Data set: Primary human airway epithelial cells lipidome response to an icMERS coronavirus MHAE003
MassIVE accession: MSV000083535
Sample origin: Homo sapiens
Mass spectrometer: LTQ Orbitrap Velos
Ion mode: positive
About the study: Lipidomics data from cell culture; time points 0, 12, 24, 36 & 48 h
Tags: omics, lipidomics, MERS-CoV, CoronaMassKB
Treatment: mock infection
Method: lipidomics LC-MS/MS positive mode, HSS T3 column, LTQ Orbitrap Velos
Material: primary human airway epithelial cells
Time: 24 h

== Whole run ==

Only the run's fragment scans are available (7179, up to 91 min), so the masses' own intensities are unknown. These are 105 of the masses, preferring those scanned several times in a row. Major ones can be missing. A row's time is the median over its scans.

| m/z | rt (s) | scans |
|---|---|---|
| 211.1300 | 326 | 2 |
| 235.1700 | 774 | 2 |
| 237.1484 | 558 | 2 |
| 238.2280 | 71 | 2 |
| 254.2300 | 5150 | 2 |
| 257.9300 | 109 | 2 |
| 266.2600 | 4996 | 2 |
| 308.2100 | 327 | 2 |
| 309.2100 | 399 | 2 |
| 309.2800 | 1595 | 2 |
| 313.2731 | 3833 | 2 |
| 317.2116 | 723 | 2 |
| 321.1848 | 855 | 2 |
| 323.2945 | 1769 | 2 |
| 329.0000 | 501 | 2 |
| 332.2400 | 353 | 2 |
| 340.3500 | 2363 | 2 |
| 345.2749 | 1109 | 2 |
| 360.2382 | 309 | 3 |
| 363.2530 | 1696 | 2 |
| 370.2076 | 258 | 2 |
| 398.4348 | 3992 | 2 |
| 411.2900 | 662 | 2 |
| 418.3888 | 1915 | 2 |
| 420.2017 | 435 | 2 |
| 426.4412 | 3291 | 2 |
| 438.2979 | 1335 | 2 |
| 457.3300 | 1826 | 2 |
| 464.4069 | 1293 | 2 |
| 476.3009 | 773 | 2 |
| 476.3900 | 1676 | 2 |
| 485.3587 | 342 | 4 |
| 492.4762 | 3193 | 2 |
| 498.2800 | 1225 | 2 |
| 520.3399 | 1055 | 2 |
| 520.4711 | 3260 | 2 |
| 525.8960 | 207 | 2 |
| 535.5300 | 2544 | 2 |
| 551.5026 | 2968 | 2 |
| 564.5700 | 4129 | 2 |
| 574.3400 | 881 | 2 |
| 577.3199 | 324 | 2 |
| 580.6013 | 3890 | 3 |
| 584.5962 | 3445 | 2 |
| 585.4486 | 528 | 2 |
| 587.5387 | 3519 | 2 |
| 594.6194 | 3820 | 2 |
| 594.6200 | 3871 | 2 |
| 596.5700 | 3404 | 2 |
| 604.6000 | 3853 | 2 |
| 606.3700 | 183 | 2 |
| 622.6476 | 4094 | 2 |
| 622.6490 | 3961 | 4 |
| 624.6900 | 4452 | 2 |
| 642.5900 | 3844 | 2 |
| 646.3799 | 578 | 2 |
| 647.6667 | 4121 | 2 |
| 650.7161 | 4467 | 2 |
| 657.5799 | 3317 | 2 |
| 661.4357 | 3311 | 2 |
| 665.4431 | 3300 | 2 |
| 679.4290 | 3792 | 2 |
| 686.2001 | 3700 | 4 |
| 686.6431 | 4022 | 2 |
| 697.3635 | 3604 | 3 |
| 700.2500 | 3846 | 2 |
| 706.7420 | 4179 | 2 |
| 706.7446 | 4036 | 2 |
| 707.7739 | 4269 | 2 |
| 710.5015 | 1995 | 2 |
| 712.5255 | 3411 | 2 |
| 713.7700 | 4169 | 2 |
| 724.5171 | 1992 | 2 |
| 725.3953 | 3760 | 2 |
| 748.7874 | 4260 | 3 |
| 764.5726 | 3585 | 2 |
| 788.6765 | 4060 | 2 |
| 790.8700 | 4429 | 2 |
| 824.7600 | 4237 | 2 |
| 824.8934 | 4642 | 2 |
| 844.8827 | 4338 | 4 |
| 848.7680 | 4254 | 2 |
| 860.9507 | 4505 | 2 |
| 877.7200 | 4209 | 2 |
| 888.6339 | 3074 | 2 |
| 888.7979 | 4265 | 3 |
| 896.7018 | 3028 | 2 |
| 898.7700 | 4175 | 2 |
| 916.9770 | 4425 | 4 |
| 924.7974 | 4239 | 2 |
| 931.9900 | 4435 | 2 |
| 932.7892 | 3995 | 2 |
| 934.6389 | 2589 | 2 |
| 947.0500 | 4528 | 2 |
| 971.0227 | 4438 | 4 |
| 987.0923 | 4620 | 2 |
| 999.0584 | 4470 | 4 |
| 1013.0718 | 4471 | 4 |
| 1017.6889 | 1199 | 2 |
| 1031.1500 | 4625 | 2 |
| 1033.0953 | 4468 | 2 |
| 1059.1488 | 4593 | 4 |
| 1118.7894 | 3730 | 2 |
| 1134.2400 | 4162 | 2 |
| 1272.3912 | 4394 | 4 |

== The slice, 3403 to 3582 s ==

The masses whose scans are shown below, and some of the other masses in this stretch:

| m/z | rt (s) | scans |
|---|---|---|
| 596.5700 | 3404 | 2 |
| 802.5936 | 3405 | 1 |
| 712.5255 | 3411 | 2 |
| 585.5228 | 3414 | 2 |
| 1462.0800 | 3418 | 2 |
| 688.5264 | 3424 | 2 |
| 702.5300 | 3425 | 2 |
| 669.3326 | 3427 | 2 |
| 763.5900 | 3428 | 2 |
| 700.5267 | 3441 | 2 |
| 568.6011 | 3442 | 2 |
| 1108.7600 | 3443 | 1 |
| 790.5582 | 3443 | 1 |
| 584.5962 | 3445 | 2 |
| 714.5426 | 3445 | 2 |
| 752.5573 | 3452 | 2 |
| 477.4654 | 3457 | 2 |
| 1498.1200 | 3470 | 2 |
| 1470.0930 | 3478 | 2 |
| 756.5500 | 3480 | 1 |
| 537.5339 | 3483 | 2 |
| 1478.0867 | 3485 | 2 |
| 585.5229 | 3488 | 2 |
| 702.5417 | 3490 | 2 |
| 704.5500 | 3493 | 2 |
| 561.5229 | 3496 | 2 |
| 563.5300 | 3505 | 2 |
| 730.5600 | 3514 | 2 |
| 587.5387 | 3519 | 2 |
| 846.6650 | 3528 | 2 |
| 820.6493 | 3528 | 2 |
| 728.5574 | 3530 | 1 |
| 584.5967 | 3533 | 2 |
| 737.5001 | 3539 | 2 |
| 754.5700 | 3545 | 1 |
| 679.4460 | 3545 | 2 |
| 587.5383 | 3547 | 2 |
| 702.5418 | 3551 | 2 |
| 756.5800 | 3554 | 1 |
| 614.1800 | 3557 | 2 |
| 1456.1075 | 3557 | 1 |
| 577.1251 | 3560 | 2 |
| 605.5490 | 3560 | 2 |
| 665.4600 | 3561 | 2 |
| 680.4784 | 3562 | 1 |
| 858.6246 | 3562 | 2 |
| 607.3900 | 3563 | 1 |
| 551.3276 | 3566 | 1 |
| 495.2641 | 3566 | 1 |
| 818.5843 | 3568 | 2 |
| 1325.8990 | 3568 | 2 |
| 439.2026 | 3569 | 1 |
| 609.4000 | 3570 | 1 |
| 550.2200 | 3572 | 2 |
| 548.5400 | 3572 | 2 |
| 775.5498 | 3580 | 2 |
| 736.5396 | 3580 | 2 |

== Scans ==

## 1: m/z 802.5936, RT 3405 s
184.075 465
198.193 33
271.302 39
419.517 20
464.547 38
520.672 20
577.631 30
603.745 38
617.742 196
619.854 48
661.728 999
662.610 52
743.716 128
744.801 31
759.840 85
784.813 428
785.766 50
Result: Best ion formula, uncertain: C44H85NO9P+. Much of the strong signal is not assigned to this ion.

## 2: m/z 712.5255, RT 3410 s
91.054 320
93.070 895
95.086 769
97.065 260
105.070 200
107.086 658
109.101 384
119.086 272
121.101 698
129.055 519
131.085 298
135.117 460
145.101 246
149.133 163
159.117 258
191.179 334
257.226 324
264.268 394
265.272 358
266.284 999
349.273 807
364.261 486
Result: Ion formula C40H75NO7P+; adduct and structure open. Class: Glycerophospholipids.
Annotated peaks:
  91.054: C7H7+
  93.070: C7H9+
  95.086: C7H11+
  97.065: C6H9O+
  105.070: C8H9+
  107.086: C8H11+
  109.101: C8H13+
  119.086: C9H11+
  121.101: C9H13+
  129.055: C6H9O3+
  131.085: C10H11+
  135.117: C10H15+
  145.101: C11H13+
  149.133: C11H17+
  159.117: C12H15+
  191.179: C14H23+
  257.226: C19H29+
  264.268: C18H34N+
  266.284: C18H36N+
  349.273: C22H37O3+
  364.261: C18H39NO4P+

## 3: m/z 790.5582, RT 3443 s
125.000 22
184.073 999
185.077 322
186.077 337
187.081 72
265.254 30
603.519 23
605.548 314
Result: [M+H]+ of PS 36:1, C42H80NO10P (rule-based lipid annotation).
Annotated peaks:
  186.077: C8H12NO4+
  605.548: C39H73O4+

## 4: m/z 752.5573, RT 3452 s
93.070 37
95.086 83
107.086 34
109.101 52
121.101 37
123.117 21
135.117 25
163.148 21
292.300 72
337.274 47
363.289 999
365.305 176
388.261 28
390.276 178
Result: Ion formula C43H79NO7P+; adduct and structure open. Class: Glycerophospholipids.
Annotated peaks:
  95.086: C7H11+
  109.101: C8H13+
  292.300: C20H38N+
  337.274: C21H37O3+
  363.289: C23H39O3+
  365.305: C23H41O3+
  390.276: C20H41NO4P+

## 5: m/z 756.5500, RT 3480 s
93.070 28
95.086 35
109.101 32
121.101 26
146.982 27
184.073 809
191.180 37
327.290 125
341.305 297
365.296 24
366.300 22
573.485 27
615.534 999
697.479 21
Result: Ion formula C42H79NO8P+; adduct and structure open. Class: Glycerophospholipids.
Annotated peaks:
  184.073: C5H15NO4P+
  327.290: C20H39O3+
  341.305: C21H41O3+
  615.534: C40H71O4+

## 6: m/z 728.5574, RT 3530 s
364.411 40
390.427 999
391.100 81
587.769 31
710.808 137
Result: Best ion formula, uncertain: C41H79NO7P+. Much of the strong signal is not assigned to this ion.

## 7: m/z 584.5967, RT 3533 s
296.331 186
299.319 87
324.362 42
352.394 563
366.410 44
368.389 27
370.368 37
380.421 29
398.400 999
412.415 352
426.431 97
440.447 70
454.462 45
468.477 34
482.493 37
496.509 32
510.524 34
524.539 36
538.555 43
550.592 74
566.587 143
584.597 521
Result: Best ion formula, uncertain: C37H78NO3+.
Annotated peaks:
  296.331: C20H42N+
  324.362: C22H46N+
  352.394: C24H50N+
  366.410: C25H52N+
  398.400: C25H52NO2+
  412.415: C26H54NO2+
  426.431: C27H56NO2+
  440.447: C28H58NO2+
  454.462: C29H60NO2+
  538.555: C35H72NO2+ (C2H6O lost)
  566.587: C37H76NO2+ (H2O lost)
  584.597: C37H78NO3+ (precursor)

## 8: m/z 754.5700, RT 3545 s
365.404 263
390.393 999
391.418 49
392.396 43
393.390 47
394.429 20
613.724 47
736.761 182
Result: Ion formula C43H81NO7P+; adduct and structure open. A better scan would help confirm this. Much of the strong signal is not assigned to this ion.

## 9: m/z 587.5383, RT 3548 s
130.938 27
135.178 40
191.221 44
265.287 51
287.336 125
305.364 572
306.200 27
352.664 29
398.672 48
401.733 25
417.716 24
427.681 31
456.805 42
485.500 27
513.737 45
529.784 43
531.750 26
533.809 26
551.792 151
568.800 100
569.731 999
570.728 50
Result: Best ion formula, uncertain: C39H71O3+. A better scan would help confirm this. Much of the strong signal is not assigned to this ion.

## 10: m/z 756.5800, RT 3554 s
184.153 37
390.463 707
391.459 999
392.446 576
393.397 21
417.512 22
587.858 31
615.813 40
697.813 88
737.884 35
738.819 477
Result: Best ion formula, uncertain: C43H81NO7P+. What was isolated is the M+2 isotope of that ion.

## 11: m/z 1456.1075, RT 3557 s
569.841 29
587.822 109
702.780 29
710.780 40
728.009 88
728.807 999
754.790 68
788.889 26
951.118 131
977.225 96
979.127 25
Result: Best ion formula, uncertain: C82H157N2O14P2+. Another ion of the same compound would help confirm this. Much of the strong signal is not assigned to this ion.

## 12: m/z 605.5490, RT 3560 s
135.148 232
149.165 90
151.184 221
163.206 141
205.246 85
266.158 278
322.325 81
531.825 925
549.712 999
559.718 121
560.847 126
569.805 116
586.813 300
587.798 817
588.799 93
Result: Ion formula C39H73O4+; adduct and structure open. A better scan would help confirm this.

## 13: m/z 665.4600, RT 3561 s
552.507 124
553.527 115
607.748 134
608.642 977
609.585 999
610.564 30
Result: Best ion formula, uncertain: C42H64O4P+. What was isolated is the M+2 isotope of that ion.

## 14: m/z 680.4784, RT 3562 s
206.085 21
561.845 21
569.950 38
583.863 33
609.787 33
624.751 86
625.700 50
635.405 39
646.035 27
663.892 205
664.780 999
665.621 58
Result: Best ion formula, uncertain: C42H67NO4P+. Another ion of the same compound would help confirm this. Much of the strong signal is not assigned to this ion.

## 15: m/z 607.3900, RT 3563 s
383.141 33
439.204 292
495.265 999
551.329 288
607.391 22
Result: Likely formula C38H55O4P ([M+H]+, ion C38H56O4P+). Class: Organic phosphoric acids and derivatives.
Chance of each structure for C38H55O4P [M+H]+:
  CC(C)(C)c1ccc(OP(=O)(Oc2ccc(C(C)(C)C)cc2C(C)(C)C)Oc2ccc(C(C)(C)C)cc2C(C)(C)C)cc1 (in silico): 0.16
  (2-tert-butylphenyl) bis(2,4-ditert-butylphenyl) phosphate, CC(C)(C)c1ccc(OP(=O)(Oc2ccccc2C(C)(C)C)Oc2ccc(C(C)(C)C)cc2C(C)(C)C)c(C(C)(C)C)c1: 0.04
  none of these: 0.80
Annotated peaks:
  439.204: C26H32O4P+
  495.265: C30H40O4P+
  551.329: C34H48O4P+ (C4H8 lost)
  607.391: C38H56O4P+ (precursor)

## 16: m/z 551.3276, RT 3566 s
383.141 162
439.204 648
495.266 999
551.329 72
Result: Likely formula C34H47O4P ([M+H]+, ion C34H48O4P+).
Chance of each structure for C34H47O4P [M+H]+:
  bis(2,4-ditert-butylphenyl) phenyl phosphate, CC(C)(C)c1ccc(OP(=O)(Oc2ccccc2)Oc2ccc(C(C)(C)C)cc2C(C)(C)C)c(C(C)(C)C)c1: 0.28
  CC(C)(C)c1ccc(OP(=O)(Oc2ccc(C(C)(C)C)cc2)Oc2ccc(C(C)(C)C)cc2C(C)(C)C)cc1 (in silico): 0.03
  none of these: 0.69
Annotated peaks:
  383.141: C22H24O4P+
  439.204: C26H32O4P+
  495.266: C30H40O4P+ (C4H8 lost)
  551.329: C34H48O4P+ (precursor)

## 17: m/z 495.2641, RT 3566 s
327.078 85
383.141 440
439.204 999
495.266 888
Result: Tentatively tris(4-tert-butylphenyl) phosphate, CC(C)(C)c1ccc(OP(=O)(Oc2ccc(C(C)(C)C)cc2)Oc2ccc(C(C)(C)C)cc2)cc1 (C30H39O4P, [M+H]+). Class: Organic phosphoric acids and derivatives.
Chance of each structure for C30H39O4P [M+H]+:
  tris(4-tert-butylphenyl) phosphate, CC(C)(C)c1ccc(OP(=O)(Oc2ccc(C(C)(C)C)cc2)Oc2ccc(C(C)(C)C)cc2)cc1: 0.53
  Tris(tert-butylphenyl) phosphate, CC(C)(C)c1ccccc1OP(=O)(Oc1ccccc1C(C)(C)C)Oc1ccccc1C(C)(C)C: 0.09
  tris[4-(2-methylpropyl)phenyl] phosphate, CC(C)Cc1ccc(OP(=O)(Oc2ccc(CC(C)C)cc2)Oc2ccc(CC(C)C)cc2)cc1: 0.06
  none of these: 0.32
Annotated peaks:
  327.078: C18H16O4P+
  383.141: C22H24O4P+
  439.204: C26H32O4P+ (C4H8 lost)
  495.266: C30H40O4P+ (precursor)

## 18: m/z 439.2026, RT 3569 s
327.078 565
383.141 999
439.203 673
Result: Likely formula C26H31O4P ([M+H]+, ion C26H32O4P+).
Annotated peaks:
  327.078: C18H16O4P+
  383.141: C22H24O4P+ (C4H8 lost)
  439.203: C26H32O4P+ (precursor)

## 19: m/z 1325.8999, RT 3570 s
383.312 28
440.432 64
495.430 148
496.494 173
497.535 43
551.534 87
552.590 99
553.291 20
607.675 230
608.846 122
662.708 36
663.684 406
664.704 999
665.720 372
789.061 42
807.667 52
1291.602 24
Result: Best ion formula, uncertain: C84H127O8P2+. Another ion of the same compound would help confirm this. Much of the strong signal is not assigned to this ion.

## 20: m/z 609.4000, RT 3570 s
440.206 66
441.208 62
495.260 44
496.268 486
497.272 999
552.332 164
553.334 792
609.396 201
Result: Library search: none. Formula candidates: C34H57O9+ 0.33.

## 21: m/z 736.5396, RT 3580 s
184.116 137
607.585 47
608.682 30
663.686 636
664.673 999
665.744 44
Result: Best ion formula, uncertain: C51H71NNaO+. A better scan would help confirm this. Much of the strong signal is not assigned to this ion.

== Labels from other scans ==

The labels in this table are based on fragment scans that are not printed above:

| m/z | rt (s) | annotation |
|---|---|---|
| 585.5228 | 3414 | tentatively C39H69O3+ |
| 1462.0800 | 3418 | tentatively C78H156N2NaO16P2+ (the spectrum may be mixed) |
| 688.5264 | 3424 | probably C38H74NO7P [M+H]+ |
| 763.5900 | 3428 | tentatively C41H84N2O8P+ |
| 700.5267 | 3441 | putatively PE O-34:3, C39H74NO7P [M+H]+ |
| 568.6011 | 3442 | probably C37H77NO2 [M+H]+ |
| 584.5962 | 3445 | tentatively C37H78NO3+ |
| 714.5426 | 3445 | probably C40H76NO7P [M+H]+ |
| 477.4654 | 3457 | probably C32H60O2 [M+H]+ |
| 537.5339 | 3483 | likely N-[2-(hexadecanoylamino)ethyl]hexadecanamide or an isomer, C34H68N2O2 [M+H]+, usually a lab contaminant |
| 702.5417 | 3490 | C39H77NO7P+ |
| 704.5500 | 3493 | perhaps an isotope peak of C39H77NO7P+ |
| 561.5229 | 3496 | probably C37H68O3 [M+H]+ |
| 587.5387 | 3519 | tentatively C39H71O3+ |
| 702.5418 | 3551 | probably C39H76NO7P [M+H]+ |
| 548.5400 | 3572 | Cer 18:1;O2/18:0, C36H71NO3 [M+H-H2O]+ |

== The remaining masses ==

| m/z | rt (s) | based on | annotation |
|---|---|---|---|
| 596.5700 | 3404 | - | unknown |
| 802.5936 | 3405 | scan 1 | tentatively C44H85NO9P+ (the spectrum may be mixed) |
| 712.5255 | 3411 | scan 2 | C40H75NO7P+ |
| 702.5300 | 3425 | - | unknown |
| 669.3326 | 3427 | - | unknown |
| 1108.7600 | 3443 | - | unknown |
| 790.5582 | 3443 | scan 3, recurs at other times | PS 36:1, C42H80NO10P [M+H]+ (perhaps background, or a peak's tail) |
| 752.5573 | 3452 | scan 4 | C43H79NO7P+ |
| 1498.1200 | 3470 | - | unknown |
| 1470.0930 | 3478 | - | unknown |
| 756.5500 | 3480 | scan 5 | C42H79NO8P+ |
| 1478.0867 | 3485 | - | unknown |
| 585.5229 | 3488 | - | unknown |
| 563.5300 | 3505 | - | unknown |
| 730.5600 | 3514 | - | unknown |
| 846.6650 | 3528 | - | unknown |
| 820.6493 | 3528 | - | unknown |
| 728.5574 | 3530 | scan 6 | tentatively C41H79NO7P+ (the spectrum may be mixed) |
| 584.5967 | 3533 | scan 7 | tentatively C37H78NO3+ |
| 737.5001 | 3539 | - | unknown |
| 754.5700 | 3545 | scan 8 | probably C43H81NO7P+ (the spectrum may be mixed) |
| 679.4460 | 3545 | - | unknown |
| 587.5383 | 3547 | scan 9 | tentatively C39H71O3+ (the spectrum may be mixed) |
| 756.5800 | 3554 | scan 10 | perhaps an isotope peak of C43H81NO7P+ |
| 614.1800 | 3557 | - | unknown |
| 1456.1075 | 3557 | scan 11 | tentatively C82H157N2O14P2+ (the spectrum may be mixed) |
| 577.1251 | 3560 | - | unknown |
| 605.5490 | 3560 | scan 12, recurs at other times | probably C39H73O4+ (perhaps background, or a peak's tail) |
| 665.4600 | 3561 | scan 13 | perhaps an isotope peak of C42H64O4P+ |
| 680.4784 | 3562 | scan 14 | tentatively C42H67NO4P+ (the spectrum may be mixed) |
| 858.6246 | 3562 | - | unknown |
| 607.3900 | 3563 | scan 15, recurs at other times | probably C38H55O4P [M+H]+ (perhaps background, or a peak's tail) |
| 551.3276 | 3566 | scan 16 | probably C34H47O4P [M+H]+ |
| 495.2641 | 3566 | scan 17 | tentatively tris(4-tert-butylphenyl) phosphate, C30H39O4P [M+H]+, usually a lab contaminant |
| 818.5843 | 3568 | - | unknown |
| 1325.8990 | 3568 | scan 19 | tentatively C84H127O8P2+ (the spectrum may be mixed) |
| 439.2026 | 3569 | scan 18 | probably C26H31O4P [M+H]+ |
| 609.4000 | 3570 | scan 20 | unknown |
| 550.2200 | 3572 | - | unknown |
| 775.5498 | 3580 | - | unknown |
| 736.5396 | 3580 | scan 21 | tentatively C51H71NNaO+ (the spectrum may be mixed) |